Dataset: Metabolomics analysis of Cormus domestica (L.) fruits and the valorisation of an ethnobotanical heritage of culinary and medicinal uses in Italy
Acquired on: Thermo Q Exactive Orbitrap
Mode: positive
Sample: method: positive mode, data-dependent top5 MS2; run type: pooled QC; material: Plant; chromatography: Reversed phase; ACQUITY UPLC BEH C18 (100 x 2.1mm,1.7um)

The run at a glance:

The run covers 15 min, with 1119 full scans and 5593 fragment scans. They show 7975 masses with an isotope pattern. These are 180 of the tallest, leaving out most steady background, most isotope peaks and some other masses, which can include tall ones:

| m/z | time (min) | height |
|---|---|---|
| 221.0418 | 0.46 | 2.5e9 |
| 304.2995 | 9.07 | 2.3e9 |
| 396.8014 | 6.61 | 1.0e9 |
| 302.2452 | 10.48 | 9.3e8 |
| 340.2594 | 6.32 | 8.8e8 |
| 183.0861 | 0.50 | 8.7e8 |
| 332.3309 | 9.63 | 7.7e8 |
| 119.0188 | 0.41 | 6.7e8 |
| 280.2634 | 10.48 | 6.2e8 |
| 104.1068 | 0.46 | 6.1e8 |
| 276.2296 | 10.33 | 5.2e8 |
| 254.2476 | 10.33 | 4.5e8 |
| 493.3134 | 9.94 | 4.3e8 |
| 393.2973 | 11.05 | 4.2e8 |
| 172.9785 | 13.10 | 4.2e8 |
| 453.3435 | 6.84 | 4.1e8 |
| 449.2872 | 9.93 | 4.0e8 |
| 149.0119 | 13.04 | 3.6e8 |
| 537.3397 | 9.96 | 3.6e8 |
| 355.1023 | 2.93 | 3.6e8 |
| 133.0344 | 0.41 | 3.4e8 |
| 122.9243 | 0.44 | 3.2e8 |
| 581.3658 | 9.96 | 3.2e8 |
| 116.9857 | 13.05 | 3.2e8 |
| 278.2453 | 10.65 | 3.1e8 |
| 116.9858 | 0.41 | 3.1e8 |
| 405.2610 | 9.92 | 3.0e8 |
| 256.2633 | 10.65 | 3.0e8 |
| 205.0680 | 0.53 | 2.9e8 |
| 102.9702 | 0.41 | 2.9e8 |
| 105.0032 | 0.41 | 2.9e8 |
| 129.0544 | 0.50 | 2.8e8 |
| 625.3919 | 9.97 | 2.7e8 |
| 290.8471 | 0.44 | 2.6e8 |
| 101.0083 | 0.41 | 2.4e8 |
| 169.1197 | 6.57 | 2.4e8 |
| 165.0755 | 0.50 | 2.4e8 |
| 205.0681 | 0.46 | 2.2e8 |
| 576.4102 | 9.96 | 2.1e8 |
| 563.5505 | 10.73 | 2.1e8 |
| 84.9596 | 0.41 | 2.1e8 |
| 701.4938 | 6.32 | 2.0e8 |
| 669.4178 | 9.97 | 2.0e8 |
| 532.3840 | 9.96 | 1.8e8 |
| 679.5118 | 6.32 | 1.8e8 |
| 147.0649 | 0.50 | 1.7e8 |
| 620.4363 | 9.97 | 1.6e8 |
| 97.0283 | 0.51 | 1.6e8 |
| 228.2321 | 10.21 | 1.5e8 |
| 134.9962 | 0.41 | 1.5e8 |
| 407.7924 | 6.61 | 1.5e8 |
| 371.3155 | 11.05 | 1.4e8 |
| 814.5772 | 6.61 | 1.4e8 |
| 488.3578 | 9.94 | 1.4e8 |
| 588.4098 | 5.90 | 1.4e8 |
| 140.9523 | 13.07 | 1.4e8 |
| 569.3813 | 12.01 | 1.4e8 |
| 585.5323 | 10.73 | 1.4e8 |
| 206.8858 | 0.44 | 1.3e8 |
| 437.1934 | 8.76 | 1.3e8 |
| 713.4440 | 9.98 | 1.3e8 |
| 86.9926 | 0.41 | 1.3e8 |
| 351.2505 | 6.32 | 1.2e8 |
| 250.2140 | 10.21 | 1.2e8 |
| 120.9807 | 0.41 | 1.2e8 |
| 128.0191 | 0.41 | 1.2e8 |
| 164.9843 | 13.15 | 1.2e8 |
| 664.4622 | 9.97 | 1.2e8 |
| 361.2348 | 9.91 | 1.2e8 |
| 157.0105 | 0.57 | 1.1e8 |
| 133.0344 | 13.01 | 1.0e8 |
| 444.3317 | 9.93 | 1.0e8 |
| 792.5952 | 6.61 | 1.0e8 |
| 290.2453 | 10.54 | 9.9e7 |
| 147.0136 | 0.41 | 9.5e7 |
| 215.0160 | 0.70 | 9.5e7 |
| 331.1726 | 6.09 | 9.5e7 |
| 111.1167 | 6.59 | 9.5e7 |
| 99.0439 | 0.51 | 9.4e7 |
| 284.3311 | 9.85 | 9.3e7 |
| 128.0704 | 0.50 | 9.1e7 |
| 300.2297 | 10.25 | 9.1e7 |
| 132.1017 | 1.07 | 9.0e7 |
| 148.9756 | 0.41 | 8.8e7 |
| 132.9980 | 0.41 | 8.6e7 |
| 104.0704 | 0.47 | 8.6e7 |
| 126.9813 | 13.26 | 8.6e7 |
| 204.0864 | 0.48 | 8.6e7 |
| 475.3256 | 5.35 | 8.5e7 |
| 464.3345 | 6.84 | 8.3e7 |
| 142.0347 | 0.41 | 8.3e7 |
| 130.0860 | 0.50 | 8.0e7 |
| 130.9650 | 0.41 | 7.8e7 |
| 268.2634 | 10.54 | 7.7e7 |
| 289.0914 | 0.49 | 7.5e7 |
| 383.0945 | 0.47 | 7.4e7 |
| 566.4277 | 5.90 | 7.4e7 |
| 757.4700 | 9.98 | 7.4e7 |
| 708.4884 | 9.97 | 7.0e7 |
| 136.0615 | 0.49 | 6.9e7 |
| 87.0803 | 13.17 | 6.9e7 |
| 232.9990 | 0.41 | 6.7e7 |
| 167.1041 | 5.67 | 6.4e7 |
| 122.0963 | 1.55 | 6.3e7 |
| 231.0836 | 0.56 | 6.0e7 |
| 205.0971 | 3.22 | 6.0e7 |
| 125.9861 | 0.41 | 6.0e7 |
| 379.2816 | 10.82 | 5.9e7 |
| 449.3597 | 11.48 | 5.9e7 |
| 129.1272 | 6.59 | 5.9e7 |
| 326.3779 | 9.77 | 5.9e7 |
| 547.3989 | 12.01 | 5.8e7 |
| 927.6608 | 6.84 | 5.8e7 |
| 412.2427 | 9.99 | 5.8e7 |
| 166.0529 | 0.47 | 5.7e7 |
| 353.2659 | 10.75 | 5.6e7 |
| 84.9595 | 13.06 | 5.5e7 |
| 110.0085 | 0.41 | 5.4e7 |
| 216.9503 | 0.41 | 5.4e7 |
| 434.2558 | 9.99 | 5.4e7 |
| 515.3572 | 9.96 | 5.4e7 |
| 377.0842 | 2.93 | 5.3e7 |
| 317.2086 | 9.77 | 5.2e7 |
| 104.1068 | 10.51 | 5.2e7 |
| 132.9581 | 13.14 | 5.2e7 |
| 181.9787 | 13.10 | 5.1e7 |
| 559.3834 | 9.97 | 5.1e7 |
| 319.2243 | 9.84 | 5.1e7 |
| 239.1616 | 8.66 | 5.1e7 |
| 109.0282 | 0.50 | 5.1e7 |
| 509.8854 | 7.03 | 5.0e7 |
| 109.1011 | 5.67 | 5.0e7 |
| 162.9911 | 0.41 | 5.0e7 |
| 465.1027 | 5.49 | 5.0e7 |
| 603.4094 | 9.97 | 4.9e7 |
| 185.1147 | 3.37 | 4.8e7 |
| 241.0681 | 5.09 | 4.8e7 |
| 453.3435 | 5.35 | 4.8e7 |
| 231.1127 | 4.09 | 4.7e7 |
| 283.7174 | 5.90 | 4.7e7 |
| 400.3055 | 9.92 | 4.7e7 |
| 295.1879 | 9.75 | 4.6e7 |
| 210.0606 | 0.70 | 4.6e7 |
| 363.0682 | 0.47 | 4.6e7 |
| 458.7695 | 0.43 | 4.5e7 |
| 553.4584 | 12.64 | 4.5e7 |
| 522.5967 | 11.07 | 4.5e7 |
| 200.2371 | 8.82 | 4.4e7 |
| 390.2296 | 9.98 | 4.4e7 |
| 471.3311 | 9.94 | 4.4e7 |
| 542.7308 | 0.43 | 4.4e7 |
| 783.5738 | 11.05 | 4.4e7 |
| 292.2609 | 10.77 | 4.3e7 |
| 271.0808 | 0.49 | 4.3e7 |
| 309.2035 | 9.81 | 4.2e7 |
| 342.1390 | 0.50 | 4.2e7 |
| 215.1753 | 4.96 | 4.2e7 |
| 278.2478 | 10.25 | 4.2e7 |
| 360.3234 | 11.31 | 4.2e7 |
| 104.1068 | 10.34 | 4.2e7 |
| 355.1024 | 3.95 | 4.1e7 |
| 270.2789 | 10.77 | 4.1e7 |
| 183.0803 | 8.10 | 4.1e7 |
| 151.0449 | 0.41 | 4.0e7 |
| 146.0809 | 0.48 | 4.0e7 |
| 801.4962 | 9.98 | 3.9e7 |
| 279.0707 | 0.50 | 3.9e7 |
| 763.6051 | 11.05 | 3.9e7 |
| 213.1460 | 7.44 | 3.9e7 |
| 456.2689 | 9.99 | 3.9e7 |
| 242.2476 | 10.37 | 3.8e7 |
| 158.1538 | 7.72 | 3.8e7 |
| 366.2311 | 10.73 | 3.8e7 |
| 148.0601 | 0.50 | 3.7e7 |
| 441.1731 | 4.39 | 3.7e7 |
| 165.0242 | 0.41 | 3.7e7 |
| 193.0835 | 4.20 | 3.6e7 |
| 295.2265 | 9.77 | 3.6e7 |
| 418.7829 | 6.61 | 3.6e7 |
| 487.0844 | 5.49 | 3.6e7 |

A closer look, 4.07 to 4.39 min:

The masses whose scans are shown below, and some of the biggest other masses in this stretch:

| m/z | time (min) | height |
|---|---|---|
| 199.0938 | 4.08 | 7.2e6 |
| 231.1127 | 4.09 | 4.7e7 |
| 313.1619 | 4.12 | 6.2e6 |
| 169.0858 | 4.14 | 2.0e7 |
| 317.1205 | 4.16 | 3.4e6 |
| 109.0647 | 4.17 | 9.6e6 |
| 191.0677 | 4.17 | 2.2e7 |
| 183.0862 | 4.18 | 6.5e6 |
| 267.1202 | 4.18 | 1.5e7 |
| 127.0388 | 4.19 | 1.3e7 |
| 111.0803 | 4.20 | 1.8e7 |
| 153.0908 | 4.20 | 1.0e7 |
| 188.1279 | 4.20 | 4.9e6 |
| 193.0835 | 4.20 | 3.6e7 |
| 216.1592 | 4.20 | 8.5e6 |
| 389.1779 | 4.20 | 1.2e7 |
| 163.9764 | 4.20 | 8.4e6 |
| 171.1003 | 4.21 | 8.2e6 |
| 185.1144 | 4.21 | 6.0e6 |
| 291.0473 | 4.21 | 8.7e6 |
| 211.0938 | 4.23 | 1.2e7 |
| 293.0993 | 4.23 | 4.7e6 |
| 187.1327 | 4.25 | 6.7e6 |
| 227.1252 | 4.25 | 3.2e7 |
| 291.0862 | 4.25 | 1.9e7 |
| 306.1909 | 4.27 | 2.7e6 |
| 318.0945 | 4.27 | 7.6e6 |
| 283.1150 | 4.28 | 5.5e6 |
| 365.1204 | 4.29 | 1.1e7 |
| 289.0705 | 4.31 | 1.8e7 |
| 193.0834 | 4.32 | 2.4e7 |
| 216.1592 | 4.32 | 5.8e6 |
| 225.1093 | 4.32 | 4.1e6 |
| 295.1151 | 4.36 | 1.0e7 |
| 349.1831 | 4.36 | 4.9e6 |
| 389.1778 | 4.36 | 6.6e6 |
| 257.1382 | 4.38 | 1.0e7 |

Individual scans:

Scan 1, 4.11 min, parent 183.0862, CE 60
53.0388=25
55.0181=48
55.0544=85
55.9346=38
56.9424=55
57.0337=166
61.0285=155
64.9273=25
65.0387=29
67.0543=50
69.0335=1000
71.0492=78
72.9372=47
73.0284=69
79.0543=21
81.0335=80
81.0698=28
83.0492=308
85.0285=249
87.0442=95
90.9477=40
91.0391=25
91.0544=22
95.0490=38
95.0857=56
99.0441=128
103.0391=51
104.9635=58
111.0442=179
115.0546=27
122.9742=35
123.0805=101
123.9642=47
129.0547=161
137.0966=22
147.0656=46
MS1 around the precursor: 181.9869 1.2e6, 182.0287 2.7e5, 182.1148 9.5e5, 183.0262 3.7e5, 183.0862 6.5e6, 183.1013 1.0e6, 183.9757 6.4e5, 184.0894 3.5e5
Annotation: Formula C6H14O6, ion [M+H]+. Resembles Mannitol (OCC(O)C(O)C(O)C(O)CO) but not peak for peak; possibly an isomer.
Assigned peaks:
147.0656 C6H11O4+
129.0547 C6H9O3+
111.0442 C6H7O2+
103.0391 C4H7O3+
99.0441 C5H7O2+
91.0391 C3H7O3+
87.0442 C4H7O2+
85.0285 C4H5O2+
83.0492 C5H7O+
81.0335 C5H5O+
73.0284 C3H5O2+
71.0492 C4H7O+
69.0335 C4H5O+
67.0543 C5H7+
65.0387 C5H5+
61.0285 C2H5O2+
57.0337 C3H5O+
55.0544 C4H7+
55.0181 C3H3O+
53.0388 C4H5+

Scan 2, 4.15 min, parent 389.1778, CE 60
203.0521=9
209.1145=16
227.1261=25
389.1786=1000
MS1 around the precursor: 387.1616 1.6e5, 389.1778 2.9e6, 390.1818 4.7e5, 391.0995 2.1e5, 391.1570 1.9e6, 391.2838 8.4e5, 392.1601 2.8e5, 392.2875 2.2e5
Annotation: Ion C16H30NaO9+, likely [M+Na]+ of C16H30O9; structure open.
Assigned peaks:
389.1786 precursor
227.1261 C10H20NaO4+
209.1145 C10H18NaO3+
203.0521 C6H12NaO6+

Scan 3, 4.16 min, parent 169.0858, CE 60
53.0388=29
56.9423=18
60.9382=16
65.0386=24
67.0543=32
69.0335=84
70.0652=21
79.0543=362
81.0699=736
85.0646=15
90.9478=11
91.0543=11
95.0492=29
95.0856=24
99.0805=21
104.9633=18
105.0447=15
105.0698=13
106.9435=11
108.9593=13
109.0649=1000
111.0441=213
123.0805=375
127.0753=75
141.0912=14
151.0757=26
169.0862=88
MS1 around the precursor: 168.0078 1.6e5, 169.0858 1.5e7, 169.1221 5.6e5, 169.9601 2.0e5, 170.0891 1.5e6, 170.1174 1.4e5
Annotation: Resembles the [M+H]+ spectrum of Terrein (CCCC1CC(=O)C(=O)C1=O, m/z 155.0703); the precursor differs by +CH2. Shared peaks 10, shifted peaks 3. Ion C9H13O3+, neutral C9H12O3. The formula is firmer than the structure.
Assigned peaks:
169.0862 precursor
151.0757 C9H11O2+
141.0912 C8H13O2+
127.0753 C7H11O2+
123.0805 C8H11O+
111.0441 C6H7O2+
109.0649 C7H9O+
105.0698 C8H9+
95.0856 C7H11+
95.0492 C6H7O+
91.0543 C7H7+
85.0646 C5H9O+
81.0699 C6H9+
79.0543 C6H7+
69.0335 C4H5O+
67.0543 C5H7+
65.0386 C5H5+
53.0388 C4H5+

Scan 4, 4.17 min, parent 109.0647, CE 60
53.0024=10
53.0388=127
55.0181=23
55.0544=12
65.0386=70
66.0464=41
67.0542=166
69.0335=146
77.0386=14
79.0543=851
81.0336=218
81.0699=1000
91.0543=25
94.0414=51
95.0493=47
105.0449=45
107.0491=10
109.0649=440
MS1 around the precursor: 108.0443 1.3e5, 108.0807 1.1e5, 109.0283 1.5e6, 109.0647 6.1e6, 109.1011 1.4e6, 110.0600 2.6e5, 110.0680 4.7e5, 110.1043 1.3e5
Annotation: Appears at about the same time as scan 3, whose fragments include this mass, so it may be a piece formed before the scan. Going by this scan only: Ion formula C7H9O+; adduct and structure open.
Assigned peaks:
109.0649 precursor
95.0493 C6H7O+
81.0699 C6H9+
81.0336 C5H5O+
79.0543 C6H7+
69.0335 C4H5O+
67.0542 C5H7+
65.0386 C5H5+
53.0388 C4H5+

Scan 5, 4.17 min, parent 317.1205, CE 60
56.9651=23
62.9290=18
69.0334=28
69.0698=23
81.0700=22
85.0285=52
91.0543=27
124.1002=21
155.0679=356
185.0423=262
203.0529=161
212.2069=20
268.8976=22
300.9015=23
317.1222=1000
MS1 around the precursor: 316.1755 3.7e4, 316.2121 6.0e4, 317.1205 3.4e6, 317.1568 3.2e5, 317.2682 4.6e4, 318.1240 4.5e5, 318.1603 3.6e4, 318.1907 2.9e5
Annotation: Ion C12H22NaO8+, likely [M+Na]+ of C12H22O8; structure open.
Assigned peaks:
317.1222 precursor
203.0529 C6H12NaO6+
185.0423 C6H10NaO5+
155.0679 C6H12NaO3+
91.0543 C7H7+
85.0285 C4H5O2+
81.0700 C6H9+
69.0698 C5H9+
69.0334 C4H5O+

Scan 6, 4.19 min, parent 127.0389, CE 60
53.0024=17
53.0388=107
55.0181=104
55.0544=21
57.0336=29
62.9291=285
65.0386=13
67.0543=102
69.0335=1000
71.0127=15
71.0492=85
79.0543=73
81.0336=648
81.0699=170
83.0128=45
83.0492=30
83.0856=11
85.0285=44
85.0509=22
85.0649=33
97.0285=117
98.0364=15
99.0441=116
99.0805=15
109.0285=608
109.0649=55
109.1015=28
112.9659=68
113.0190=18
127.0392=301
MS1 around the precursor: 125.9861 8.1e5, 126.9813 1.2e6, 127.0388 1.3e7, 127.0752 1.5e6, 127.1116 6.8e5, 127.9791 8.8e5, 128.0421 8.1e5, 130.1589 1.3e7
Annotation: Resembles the [M+H-H2O]+ spectrum of 3,4-dihydroxyphenylglycol (OCC(O)c1ccc(O)c(O)c1, m/z 153.0546); the precursor differs by -C2H2. 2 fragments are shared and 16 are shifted. That gives C6H7O3+. The scaffold is a hypothesis.
Assigned peaks:
127.0392 precursor
109.0285 C6H5O2+
99.0441 C5H7O2+
97.0285 C5H5O2+
85.0285 C4H5O2+
83.0492 C5H7O+
83.0128 C4H3O2+
81.0336 C5H5O+
71.0492 C4H7O+
69.0335 C4H5O+
57.0336 C3H5O+
55.0544 C4H7+
53.0388 C4H5+

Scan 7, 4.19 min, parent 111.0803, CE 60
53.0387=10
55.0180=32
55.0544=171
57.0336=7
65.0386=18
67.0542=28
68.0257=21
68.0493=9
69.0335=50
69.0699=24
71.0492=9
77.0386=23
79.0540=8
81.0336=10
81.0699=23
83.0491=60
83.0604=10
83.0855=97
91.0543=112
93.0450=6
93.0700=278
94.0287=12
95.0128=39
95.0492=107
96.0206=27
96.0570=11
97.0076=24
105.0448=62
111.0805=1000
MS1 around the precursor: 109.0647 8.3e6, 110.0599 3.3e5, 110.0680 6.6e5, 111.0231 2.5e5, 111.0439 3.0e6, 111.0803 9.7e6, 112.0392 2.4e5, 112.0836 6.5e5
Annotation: Ion formula C7H11O+; adduct and structure open.
Assigned peaks:
111.0805 precursor
95.0492 C6H7O+
93.0700 C7H9+
83.0855 C6H11+
83.0491 C5H7O+
81.0699 C6H9+
77.0386 C6H5+
69.0699 C5H9+
69.0335 C4H5O+
67.0542 C5H7+
65.0386 C5H5+
55.0544 C4H7+
55.0180 C3H3O+

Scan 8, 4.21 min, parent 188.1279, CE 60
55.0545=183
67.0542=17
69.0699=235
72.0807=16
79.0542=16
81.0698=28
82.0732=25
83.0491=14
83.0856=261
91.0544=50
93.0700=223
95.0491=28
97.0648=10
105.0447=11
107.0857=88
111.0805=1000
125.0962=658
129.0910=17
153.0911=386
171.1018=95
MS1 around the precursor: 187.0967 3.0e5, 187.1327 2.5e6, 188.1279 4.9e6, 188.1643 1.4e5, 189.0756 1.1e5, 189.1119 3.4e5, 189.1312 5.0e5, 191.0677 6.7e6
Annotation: Ion formula C9H18NO3+; adduct and structure open.
Assigned peaks:
171.1018 C9H15O3+
153.0911 C9H13O2+
125.0962 C8H13O+
111.0805 C7H11O+
107.0857 C8H11+
93.0700 C7H9+
91.0544 C7H7+
83.0856 C6H11+
69.0699 C5H9+
55.0545 C4H7+

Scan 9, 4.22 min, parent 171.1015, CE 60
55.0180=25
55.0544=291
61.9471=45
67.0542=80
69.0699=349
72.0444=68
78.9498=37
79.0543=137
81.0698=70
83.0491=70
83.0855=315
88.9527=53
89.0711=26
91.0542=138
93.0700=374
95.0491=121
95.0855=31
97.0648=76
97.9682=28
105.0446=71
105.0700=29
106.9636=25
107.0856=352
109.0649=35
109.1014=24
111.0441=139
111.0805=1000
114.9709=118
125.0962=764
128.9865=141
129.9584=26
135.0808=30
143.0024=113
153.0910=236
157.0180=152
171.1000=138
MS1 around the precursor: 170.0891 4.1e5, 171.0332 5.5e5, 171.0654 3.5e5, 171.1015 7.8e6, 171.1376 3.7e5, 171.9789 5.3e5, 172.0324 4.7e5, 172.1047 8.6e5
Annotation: Ion C9H15O3+, likely [M+H]+ of C9H14O3; structure open.
Assigned peaks:
171.1000 precursor
153.0910 C9H13O2+
125.0962 C8H13O+
111.0805 C7H11O+
111.0441 C6H7O2+
107.0856 C8H11+
97.0648 C6H9O+
95.0491 C6H7O+
93.0700 C7H9+
91.0542 C7H7+
83.0855 C6H11+
83.0491 C5H7O+
81.0698 C6H9+
79.0543 C6H7+
69.0699 C5H9+
67.0542 C5H7+
55.0544 C4H7+

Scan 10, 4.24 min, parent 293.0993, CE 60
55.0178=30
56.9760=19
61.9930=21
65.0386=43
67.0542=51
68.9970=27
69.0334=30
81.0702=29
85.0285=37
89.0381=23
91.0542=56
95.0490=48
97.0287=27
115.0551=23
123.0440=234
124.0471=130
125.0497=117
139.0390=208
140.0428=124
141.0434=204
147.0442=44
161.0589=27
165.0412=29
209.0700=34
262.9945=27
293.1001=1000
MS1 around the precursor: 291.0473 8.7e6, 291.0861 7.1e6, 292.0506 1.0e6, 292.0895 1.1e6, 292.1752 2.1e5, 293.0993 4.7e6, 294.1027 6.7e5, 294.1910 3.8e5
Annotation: Small ions: 165.0412 C6H5N4O2+, 139.0390 C7H7O3+, 123.0440 C7H7O2+, 97.0287 C5H5O2+, 95.0490 C6H7O+, 91.0542 C7H7+, 85.0285 C4H5O2+, 81.0702 C6H9+, 69.0334 C4H5O+, 67.0542 C5H7+, 65.0386 C5H5+, 55.0178 C3H3O+. Formula: undetermined. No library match.

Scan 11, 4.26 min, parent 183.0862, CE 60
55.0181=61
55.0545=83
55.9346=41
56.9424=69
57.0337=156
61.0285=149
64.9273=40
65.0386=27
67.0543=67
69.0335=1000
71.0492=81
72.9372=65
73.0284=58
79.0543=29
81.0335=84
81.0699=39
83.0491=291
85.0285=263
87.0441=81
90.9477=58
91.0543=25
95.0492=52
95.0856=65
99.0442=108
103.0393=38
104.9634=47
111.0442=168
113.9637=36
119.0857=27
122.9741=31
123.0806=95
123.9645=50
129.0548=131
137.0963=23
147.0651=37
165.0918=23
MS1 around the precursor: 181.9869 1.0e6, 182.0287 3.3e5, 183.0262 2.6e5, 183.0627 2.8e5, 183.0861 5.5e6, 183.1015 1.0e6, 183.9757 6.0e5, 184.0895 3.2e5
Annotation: [M+H]+ of C6H14O6. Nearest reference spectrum Mannitol, OCC(O)C(O)C(O)C(O)CO; the fit is partial, so an isomer is as likely.
Assigned peaks:
147.0651 C6H11O4+
129.0548 C6H9O3+
111.0442 C6H7O2+
103.0393 C4H7O3+
99.0442 C5H7O2+
87.0441 C4H7O2+
85.0285 C4H5O2+
83.0491 C5H7O+
81.0335 C5H5O+
73.0284 C3H5O2+
71.0492 C4H7O+
69.0335 C4H5O+
67.0543 C5H7+
65.0386 C5H5+
61.0285 C2H5O2+
57.0337 C3H5O+
55.0545 C4H7+
55.0181 C3H3O+

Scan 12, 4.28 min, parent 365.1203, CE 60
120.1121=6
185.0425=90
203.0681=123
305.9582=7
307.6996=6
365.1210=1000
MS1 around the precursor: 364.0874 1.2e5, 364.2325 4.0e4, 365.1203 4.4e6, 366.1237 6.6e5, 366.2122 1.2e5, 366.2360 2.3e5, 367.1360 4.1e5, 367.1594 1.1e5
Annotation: Ion formula C16H22NaO8+; adduct and structure open.
Structure candidates for C16H22O8 [M+Na]+, most likely first:
Myzodendrone, CC(=O)CCc1ccc(O)c(OC2OC(CO)C(O)C(O)C2O)c1, p=0.12
COC(=O)CCc1ccc(OC2OC(CO)C(O)C(O)C2O)cc1, p=0.04
none of these, p=0.84
Assigned peaks:
365.1210 precursor
203.0681 C10H12NaO3+
185.0425 C6H10NaO5+

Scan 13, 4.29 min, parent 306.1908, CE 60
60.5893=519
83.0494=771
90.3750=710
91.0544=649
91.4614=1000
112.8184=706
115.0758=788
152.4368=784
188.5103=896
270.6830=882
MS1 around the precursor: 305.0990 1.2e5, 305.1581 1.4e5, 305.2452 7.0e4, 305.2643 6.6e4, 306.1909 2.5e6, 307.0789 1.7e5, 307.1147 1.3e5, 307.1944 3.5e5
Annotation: Ion formula probably C14H28NO6+. Some main peaks are unassigned, so the spectrum may be mixed.

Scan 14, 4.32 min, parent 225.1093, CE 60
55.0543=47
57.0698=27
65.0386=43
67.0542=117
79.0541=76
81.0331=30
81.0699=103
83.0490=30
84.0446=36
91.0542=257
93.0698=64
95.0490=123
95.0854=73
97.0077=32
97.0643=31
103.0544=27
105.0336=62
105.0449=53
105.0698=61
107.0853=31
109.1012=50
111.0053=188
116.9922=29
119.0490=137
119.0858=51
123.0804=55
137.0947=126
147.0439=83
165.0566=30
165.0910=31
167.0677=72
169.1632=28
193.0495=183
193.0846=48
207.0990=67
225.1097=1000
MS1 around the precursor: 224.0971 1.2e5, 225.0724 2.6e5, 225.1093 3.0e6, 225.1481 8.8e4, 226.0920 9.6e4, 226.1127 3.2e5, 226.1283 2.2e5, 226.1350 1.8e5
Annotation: Ion C10H18NaO4+, likely [M+Na]+ of C10H18O4; structure open.
Assigned peaks:
225.1097 precursor
207.0990 C10H16NaO3+
167.0677 C7H12NaO3+
165.0910 C10H13O2+
137.0947 C7H14NaO+
123.0804 C8H11O+
119.0858 C9H11+
119.0490 C8H7O+
111.0053 C3H4NaO3+
109.1012 C8H13+
107.0853 C8H11+
105.0698 C8H9+
105.0336 C7H5O+
103.0544 C8H7+
97.0643 C6H9O+
95.0854 C7H11+
95.0490 C6H7O+
93.0698 C7H9+
91.0542 C7H7+
83.0490 C5H7O+
81.0699 C6H9+
81.0331 C5H5O+
79.0541 C6H7+
67.0542 C5H7+
65.0386 C5H5+
57.0698 C4H9+
55.0543 C4H7+

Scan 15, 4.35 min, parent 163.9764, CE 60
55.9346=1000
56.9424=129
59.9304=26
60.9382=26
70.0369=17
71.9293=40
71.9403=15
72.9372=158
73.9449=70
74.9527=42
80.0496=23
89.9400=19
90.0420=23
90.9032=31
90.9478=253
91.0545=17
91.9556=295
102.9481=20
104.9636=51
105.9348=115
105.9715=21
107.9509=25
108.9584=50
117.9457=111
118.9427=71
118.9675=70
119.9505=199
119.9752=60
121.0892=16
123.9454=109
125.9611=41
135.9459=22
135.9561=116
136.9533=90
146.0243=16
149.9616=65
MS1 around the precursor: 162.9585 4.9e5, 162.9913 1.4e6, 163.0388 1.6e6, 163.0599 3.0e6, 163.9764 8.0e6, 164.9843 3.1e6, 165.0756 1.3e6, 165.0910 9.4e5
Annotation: Likely inorganic or metal-containing ion.

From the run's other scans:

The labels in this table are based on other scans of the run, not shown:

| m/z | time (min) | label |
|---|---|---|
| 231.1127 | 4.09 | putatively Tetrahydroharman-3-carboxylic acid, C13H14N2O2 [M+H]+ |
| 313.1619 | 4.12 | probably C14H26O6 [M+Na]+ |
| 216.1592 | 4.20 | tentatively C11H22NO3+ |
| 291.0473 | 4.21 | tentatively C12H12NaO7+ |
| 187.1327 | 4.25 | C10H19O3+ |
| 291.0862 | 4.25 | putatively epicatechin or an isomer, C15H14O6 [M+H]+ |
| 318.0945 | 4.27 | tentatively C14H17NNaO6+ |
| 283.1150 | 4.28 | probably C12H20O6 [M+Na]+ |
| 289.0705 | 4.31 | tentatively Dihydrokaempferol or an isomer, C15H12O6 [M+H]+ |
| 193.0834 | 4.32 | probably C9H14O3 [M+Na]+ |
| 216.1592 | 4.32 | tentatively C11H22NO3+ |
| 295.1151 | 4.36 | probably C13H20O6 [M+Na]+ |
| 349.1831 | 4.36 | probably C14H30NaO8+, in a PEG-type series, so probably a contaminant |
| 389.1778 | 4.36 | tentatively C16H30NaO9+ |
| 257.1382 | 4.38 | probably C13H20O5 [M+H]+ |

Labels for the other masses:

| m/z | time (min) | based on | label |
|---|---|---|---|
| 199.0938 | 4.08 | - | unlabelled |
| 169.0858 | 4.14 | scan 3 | probably C9H12O3 [M+H]+ |
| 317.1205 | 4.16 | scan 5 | probably C12H22O8 [M+Na]+ |
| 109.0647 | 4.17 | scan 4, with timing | C7H9O+, probably an in-source fragment of the molecule that gives 169.0858 (C9H12O3) |
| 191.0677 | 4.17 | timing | probably [M+Na]+ of the molecule that gives 169.0858 (C9H12O3) |
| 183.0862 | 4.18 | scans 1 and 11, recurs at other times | tentatively Mannitol or an isomer, C6H14O6 [M+H]+ (perhaps background, or a peak's tail) |
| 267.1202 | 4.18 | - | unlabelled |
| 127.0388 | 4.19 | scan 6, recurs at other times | C6H7O3+ (perhaps background, or a peak's tail) |
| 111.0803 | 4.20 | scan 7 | C7H11O+ |
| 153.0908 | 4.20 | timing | probably [M+H-H2O]+ of the molecule that gives 188.1279 (C9H14O3) |
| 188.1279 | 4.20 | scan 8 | C9H18NO3+, which with 193.0835 and 153.0908 fits [M+NH4]+ of C9H14O3 |
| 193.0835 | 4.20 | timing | probably [M+Na]+ of the molecule that gives 188.1279 (C9H14O3) |
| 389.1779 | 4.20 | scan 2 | probably C16H30O9 [M+Na]+ |
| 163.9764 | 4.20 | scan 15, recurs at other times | probably an inorganic or metal-containing ion (perhaps background, or a peak's tail) |
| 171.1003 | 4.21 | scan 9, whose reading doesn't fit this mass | unlabelled |
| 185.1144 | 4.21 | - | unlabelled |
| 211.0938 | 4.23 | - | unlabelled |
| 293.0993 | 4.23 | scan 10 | unlabelled |
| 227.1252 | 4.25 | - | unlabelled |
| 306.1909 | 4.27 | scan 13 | tentatively C14H28NO6+ (the spectrum may be mixed) |
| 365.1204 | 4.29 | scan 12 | C16H22NaO8+ |
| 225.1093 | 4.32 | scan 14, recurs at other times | probably C10H18O4 [M+Na]+ (perhaps background, or a peak's tail) |

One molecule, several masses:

- At 4.14 min, 3 masses probably come from one molecule, C9H12O3: 169.0858 [M+H]+, 191.0677 [M+Na]+ and 109.0647 fragment.
- At 4.20 min, 3 masses probably come from one molecule, C9H14O3: 188.1279 [M+NH4]+, 193.0835 [M+Na]+ and 153.0908 [M+H-H2O]+.